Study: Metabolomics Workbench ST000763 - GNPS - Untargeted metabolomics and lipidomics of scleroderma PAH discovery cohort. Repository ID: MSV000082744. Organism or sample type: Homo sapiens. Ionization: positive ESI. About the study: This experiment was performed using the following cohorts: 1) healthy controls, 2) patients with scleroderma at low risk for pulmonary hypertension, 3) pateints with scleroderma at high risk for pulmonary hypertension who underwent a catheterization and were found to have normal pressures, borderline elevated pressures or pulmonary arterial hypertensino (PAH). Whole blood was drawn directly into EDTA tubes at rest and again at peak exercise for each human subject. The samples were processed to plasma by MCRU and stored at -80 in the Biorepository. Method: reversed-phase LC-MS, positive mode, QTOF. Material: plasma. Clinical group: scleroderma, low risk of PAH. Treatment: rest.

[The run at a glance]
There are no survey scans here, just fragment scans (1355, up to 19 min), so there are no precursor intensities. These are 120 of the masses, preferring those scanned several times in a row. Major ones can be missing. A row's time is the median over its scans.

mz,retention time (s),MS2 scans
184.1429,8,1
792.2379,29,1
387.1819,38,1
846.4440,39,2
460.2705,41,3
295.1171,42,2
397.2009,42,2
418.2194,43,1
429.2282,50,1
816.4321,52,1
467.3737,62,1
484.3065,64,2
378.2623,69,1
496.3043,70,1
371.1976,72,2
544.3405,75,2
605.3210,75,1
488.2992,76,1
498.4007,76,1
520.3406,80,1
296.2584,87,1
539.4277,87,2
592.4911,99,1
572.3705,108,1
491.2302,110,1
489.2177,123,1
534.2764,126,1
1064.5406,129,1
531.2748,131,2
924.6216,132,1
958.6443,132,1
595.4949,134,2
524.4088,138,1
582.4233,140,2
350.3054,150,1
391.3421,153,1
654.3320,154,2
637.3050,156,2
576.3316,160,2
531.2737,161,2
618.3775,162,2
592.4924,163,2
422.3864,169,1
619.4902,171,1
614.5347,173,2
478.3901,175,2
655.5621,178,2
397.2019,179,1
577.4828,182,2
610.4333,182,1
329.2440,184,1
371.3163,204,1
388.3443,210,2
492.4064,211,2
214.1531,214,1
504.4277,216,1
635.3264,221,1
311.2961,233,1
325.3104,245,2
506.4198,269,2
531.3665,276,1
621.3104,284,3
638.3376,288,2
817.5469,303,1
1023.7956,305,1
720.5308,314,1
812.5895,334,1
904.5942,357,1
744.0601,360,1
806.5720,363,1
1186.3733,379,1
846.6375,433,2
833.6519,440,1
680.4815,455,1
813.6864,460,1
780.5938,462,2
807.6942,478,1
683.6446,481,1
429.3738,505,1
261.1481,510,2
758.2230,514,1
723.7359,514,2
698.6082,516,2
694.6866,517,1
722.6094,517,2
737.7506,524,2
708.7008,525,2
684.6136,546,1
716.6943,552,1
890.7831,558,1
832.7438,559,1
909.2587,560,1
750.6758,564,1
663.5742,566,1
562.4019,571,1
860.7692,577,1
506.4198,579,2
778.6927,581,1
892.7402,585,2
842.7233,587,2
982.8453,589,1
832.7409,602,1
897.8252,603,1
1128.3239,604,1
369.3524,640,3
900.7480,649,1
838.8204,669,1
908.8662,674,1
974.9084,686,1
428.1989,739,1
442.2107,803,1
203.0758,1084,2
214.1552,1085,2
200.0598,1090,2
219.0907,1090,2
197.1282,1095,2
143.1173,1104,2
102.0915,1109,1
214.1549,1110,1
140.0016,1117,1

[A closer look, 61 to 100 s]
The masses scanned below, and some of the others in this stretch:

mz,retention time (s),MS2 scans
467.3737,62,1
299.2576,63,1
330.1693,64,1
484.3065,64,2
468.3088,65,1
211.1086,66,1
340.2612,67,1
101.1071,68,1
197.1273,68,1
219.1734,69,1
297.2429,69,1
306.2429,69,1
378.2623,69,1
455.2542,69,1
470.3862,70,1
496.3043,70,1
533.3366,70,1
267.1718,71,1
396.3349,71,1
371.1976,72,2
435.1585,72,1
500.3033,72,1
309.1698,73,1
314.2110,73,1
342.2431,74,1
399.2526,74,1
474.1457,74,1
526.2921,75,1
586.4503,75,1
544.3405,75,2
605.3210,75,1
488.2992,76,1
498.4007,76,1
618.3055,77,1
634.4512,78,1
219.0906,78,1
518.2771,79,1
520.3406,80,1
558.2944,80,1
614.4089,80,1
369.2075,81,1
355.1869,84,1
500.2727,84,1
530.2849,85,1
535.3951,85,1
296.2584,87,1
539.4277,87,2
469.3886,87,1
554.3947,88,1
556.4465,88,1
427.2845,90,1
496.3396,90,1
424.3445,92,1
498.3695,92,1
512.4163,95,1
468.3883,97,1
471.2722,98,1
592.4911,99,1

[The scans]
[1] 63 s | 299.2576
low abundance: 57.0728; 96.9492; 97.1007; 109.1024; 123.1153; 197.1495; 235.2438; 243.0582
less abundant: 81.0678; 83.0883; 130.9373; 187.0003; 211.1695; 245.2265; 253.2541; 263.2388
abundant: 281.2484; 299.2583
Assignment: C18H35O3+; most likely C18H34O3 as [M+H]+. No structure assigned. (p = 0.94). Likely class: Fatty Acyls.
Peak assignments: 97.1007: C7H13+ | 109.1024: C8H13+ | 211.1695: C13H23O2+ loss of C5H12O | 235.2438: C17H31+ loss of CH2O2 + H2O | 245.2265: C18H29+ loss of 3 H2O | 253.2541: C17H33O+ loss of CH2O2 | 263.2388: C18H31O+ loss of 2 H2O | 281.2484: C18H33O2+ loss of H2O | 299.2583: precursor
Chance of each structure for C18H34O3 [M+H]+: 10-Oxooctadecanoic acid, CCCCCCCCC(=O)CCCCCCCCC(=O)O, p=0.16 | FA 18:1+1O, CCCCCCCCC1OC1CCCCCCCC(=O)O, p=0.07 | 9-Oxooctadecanoic acid, CCCCCCCCCC(=O)CCCCCCCC(=O)O, p=0.04 | 8-oxo-octadecanoic acid, CCCCCCCCCCC(=O)CCCCCCC(=O)O, p=0.04 | other, p=0.69

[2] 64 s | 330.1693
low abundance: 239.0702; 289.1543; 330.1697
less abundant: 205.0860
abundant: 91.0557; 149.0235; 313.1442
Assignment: [M+NH4]+ of C19H20O4: Benzyl butyl phthalate, CCCCOC(=O)c1ccccc1C(=O)OCc1ccccc1, or an isomer much like it. (p = 0.99). Likely class: Benzene and substituted derivatives.
Peak assignments: 149.0235: C8H5O3+ | 205.0860: C12H13O3+ | 313.1442: C19H21O4+ loss of NH3 | 330.1697: precursor

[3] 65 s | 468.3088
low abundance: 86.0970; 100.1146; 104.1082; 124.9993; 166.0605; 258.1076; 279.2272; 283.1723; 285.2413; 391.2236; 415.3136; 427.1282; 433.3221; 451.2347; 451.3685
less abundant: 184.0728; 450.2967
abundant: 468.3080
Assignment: Level 3: LPC 14:0 | C22H46NO7P | [M+H]+.
Peak assignments: 104.1082: C5H14NO+ | 124.9993: C2H6O4P+ | 184.0728: C5H15NO4P+ | 285.2413: C17H33O3+ | 391.2236: C19H36O6P+ | 450.2967: C22H45NO6P+ loss of H2O | 468.3080: precursor

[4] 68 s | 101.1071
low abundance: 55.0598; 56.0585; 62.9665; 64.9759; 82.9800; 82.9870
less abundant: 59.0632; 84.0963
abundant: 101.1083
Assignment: Tentative composition C5H13N2+. Possibly formed in the source.

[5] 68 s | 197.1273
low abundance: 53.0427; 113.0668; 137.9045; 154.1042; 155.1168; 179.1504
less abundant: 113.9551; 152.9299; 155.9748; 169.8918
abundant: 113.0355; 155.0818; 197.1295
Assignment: Tentative composition C10H17N2O2+. A better scan would help confirm this. (p = 0.61).
Peak assignments: 113.0355: C4H5N2O2+ loss of C6H12 | 155.0818: C7H11N2O2+ loss of C3H6 | 197.1295: precursor

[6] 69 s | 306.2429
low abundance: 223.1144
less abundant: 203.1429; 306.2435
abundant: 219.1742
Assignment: Composition C19H32NO2+; not identified further. (p = 0.99).
Peak assignments: 203.1429: C14H19O+ | 219.1742: C15H23O+ loss of C4H9NO | 306.2435: precursor

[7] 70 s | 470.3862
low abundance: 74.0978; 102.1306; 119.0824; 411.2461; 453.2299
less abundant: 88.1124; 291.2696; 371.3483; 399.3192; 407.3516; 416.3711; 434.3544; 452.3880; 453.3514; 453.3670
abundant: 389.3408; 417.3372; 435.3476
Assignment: Tentative composition C27H52NO5+. Another ion of the same compound would help confirm this. (p = 0.64).
Peak assignments: 88.1124: C5H14N+ | 291.2696: C20H35O+ | 389.3408: C26H45O2+ | 407.3516: C26H47O3+ loss of CH5NO2 | 416.3711: C24H50NO4+ loss of C3H2O | 417.3372: C27H45O3+ loss of 2 H2O + NH3 | 435.3476: C27H47O4+ loss of H2O + NH3

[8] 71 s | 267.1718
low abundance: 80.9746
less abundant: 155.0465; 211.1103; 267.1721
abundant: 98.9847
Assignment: [M+H]+ of C12H27O4P: Tributyl phosphate, CCCCOP(=O)(OCCCC)OCCCC. (p = 0.92). Likely class: Organic phosphoric acids and derivatives.
Peak assignments: 80.9746: H2O3P+ | 98.9847: H4O4P+ | 155.0465: C4H12O4P+ | 211.1103: C8H20O4P+ (*OP(=O)(OCCCC)OCCCC) | 267.1721: precursor
Chance of each structure for C12H27O4P [M+H]+: Tributyl phosphate, CCCCOP(=O)(OCCCC)OCCCC, p=0.92 | other, p=0.08

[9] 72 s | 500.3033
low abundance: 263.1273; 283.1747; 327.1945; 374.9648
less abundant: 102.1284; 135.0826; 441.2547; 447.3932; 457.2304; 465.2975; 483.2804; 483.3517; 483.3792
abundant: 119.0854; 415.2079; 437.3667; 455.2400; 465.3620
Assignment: By mass alone: 119.0854 C9H11+, 102.1284 C6H16N+.

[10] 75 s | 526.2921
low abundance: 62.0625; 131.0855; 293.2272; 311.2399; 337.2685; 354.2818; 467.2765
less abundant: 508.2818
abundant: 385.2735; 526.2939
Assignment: LPE 22:6, C27H44NO7P, [M+H]+; lysophosphatidylethanolamine by its class-specific fragments. The chain is known only by its carbons and double bonds.
Peak assignments: 354.2818: C24H36NO+ | 385.2735: C25H37O3+ | 508.2818: C27H43NO6P+ loss of H2O | 526.2939: precursor

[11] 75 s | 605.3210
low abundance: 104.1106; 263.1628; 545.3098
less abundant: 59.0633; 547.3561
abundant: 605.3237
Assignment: Tentative composition C35H45N2O7+. Another ion of the same compound would help confirm this.

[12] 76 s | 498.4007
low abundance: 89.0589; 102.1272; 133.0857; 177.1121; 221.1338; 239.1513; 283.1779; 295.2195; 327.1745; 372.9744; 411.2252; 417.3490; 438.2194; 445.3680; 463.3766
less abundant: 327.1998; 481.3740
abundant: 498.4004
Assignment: C25H56NO8+; most likely C25H52O8 as [M+NH4]+. No structure assigned. (p = 0.93).
Peak assignments: 89.0589: C4H9O2+ | 133.0857: C6H13O3+ | 177.1121: C8H17O4+ | 327.1998: C14H31O8+ | 481.3740: C25H53O8+ loss of NH3 | 498.4004: precursor

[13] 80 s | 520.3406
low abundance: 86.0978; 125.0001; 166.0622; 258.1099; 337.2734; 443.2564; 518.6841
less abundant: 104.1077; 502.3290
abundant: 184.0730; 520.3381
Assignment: LPC 18:2, C26H50NO7P, [M+H]+; lysophosphatidylcholine by its class-specific fragments.
Peak assignments: 104.1077: C5H14NO+ | 125.0001: C2H6O4P+ | 184.0730: C5H15NO4P+ | 258.1099: C8H21NO6P+ | 337.2734: C21H37O3+ | 443.2564: C23H40O6P+ | 502.3290: C26H49NO6P+ loss of H2O | 520.3381: precursor

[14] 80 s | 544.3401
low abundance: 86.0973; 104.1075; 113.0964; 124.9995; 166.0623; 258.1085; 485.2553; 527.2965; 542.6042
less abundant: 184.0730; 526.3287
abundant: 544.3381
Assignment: LPC 20:4, C28H50NO7P, [M+H]+; lysophosphatidylcholine by its class-specific fragments. The chain is known only by its carbons and double bonds.
Peak assignments: 86.0973: C5H12N+ | 104.1075: C5H14NO+ | 124.9995: C2H6O4P+ | 184.0730: C5H15NO4P+ | 526.3287: C28H49NO6P+ loss of H2O | 544.3381: precursor

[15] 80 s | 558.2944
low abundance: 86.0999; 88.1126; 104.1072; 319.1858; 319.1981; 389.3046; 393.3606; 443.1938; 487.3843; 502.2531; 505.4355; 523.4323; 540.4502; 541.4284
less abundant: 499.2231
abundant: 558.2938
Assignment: Appears at about the same time as scan 13, and together they fit one molecule, C26H50NO7P, as [M+H]+ there and [M+K]+ here. Tentatively the lipid LPC 18:2 (C26H50NO7P, [M+K]+). Another ion of the same compound would help confirm this. (p = 0.60).
Peak assignments: 88.1126: C5H14N+ | 104.1072: C5H14NO+ | 443.1938: C20H37KO6P+ | 499.2231: C23H41KO7P+ loss of C3H9N | 558.2938: precursor

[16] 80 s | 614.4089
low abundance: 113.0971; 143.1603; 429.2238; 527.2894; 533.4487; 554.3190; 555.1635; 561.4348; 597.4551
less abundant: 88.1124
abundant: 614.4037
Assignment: By mass alone: 113.0971 C7H13O+, 88.1124 C5H14N+.

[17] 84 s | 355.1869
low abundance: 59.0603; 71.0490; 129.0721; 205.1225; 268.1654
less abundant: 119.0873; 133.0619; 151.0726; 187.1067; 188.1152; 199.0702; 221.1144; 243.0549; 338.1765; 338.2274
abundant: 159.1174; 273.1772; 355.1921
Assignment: By mass alone: 159.1174 C12H15+, 59.0603 C2H7N2+.

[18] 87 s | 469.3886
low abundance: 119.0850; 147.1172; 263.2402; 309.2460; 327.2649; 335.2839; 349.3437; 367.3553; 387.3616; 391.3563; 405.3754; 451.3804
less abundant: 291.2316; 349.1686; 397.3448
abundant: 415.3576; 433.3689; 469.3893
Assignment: C28H53O5+; most likely C28H52O5 as [M+H]+. No structure assigned. (p = 0.86).
Peak assignments: 367.3553: C24H47O2+ | 391.3563: C26H47O2+ loss of C2H6O3 | 397.3448: C28H45O+ | 405.3754: C27H49O2+ loss of CH2O2 + H2O | 415.3576: C28H47O2+ loss of 3 H2O | 433.3689: C28H49O3+ loss of 2 H2O | 451.3804: C28H51O4+ loss of H2O | 469.3893: precursor

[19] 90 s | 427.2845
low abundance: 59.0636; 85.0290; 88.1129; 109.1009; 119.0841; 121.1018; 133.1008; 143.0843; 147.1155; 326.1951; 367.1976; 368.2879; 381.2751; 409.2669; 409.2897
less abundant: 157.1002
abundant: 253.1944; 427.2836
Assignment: Composition C27H39O4+; not identified further. (p = 0.94).
Peak assignments: 85.0290: C4H5O2+ | 109.1009: C8H13+ | 133.1008: C10H13+ | 157.1002: C12H13+ | 253.1944: C19H25+ | 427.2836: precursor

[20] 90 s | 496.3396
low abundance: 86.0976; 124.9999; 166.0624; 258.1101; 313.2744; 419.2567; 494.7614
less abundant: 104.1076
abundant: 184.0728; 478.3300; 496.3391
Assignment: [M+H]+ of LPC 16:0, C24H50NO7P (rule-based lipid annotation). The spectrum gives chain length, not branching or attachment site.
Peak assignments: 86.0976: C5H12N+ | 104.1076: C5H14NO+ | 124.9999: C2H6O4P+ | 184.0728: C5H15NO4P+ | 258.1101: C8H21NO6P+ | 313.2744: C19H37O3+ | 419.2567: C21H40O6P+ | 478.3300: C24H49NO6P+ loss of H2O | 496.3391: precursor

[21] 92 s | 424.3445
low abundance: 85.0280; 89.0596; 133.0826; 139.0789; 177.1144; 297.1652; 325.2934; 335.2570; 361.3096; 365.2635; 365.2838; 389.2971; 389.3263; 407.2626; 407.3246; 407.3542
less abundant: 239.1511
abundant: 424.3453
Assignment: By mass alone: 89.0596 C4H9O2+, 85.0280 C4H5O2+.

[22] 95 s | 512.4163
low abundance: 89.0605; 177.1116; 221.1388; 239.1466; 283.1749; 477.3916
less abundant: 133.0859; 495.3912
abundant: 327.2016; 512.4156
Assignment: C26H58NO8+; most likely C26H54O8 as [M+NH4]+. No structure assigned. (p = 0.97).
Peak assignments: 89.0605: C4H9O2+ | 133.0859: C6H13O3+ | 177.1116: C8H17O4+ | 327.2016: C14H31O8+ | 495.3912: C26H55O8+ loss of NH3 | 512.4156: precursor
Chance of each structure for C26H54O8 [M+NH4]+: Dodecylheptaglycol, CCCCCCCCCCCCOCCOCCOCCOCCOCCOCCOCCO, p=0.18 | CCCCCCCCCCC(C)OCCOCCOCCOCCOCCOCCOCCO (in silico), p=0.07 | CCCCCCCC(CCCC)OCCOCCOCCOCCOCCOCCOCCO, p=0.06 | other, p=0.69

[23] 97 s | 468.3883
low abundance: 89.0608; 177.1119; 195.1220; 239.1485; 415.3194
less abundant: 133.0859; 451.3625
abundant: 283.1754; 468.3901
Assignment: C24H54NO7+; most likely C24H50O7 as [M+NH4]+. No structure assigned. (p = 0.98).
Peak assignments: 283.1754: C12H27O7+ | 451.3625: C24H51O7+ loss of NH3 | 468.3901: precursor
Chance of each structure for C24H50O7 [M+NH4]+: Hexaethylene glycol monododecyl ether, CCCCCCCCCCCCOCCOCCOCCOCCOCCOCCO, p=0.45 | CCCCCCCCCCC(C)OCCOCCOCCOCCOCCOCCO (in silico), p=0.04 | CCCCCCCC(CCCC)OCCOCCOCCOCCOCCOCCO, p=0.03 | other, p=0.48

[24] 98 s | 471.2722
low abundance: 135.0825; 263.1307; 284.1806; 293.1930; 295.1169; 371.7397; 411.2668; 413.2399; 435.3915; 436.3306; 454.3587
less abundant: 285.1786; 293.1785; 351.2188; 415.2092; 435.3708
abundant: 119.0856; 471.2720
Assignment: Neutral losses: C4H8 to 415.2092. By mass alone: 119.0856 C9H11+.

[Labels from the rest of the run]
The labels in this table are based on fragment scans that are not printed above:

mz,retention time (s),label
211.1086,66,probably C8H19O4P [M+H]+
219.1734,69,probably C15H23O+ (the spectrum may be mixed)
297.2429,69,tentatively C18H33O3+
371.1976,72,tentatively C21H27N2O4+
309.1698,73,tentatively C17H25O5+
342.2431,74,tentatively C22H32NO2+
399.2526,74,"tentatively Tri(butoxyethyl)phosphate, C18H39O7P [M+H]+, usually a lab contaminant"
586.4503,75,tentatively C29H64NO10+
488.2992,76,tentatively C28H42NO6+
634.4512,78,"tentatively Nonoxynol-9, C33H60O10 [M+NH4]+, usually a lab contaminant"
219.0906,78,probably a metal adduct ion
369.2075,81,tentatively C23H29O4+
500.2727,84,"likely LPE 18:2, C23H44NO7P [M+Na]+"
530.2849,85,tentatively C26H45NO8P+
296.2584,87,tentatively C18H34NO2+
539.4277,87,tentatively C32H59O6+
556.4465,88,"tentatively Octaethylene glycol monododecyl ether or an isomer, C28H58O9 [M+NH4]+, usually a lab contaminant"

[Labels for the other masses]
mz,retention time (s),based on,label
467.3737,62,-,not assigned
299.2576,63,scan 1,probably C18H34O3 [M+H]+
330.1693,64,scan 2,"Benzyl butyl phthalate or an isomer, C19H20O4 [M+NH4]+, usually a lab contaminant"
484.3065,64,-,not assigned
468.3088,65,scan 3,"LPC 14:0, C22H46NO7P [M+H]+"
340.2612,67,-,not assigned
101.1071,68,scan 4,tentatively C5H13N2+
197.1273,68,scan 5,tentatively C10H17N2O2+
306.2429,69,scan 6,C19H32NO2+
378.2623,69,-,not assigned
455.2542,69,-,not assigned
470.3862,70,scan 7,tentatively C27H52NO5+
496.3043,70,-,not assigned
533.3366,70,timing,"probably [2M+H]+ of the molecule that gives 267.1718 (Tributyl phosphate), usually a lab contaminant"
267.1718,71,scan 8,"Tributyl phosphate, C12H27O4P [M+H]+, usually a lab contaminant"
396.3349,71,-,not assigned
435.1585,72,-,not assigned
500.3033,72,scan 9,not assigned
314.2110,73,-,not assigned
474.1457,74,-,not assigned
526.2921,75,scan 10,"LPE 22:6, C27H44NO7P [M+H]+"
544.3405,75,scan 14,"LPC 20:4, C28H50NO7P [M+H]+"
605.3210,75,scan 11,tentatively C35H45N2O7+
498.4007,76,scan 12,probably C25H52O8 [M+NH4]+
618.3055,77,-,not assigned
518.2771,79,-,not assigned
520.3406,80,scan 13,"LPC 18:2, C26H50NO7P [M+H]+"
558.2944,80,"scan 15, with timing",probably [M+K]+ of the molecule that gives 520.3406 (LPC 18:2)
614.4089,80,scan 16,not assigned
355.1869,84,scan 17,not assigned
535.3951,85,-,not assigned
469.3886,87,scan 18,probably C28H52O5 [M+H]+
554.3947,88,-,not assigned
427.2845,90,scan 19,C27H39O4+
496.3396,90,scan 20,"LPC 16:0, C24H50NO7P [M+H]+"
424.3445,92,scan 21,not assigned
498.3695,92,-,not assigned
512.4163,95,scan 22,"probably C26H54O8 [M+NH4]+, in a PEG-type series, so probably a contaminant"
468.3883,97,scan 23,"probably C24H50O7 [M+NH4]+, in a PEG-type series, so probably a contaminant"
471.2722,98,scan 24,not assigned
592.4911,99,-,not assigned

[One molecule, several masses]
- At 71 s, 2 masses probably come from one molecule, Tributyl phosphate (C12H27O4P), usually a lab contaminant: 267.1718 [M+H]+ and 533.3366 [2M+H]+.
- At 80 s, 2 masses probably come from one molecule, LPC 18:2 (C26H50NO7P): 520.3406 [M+H]+ and 558.2944 [M+K]+.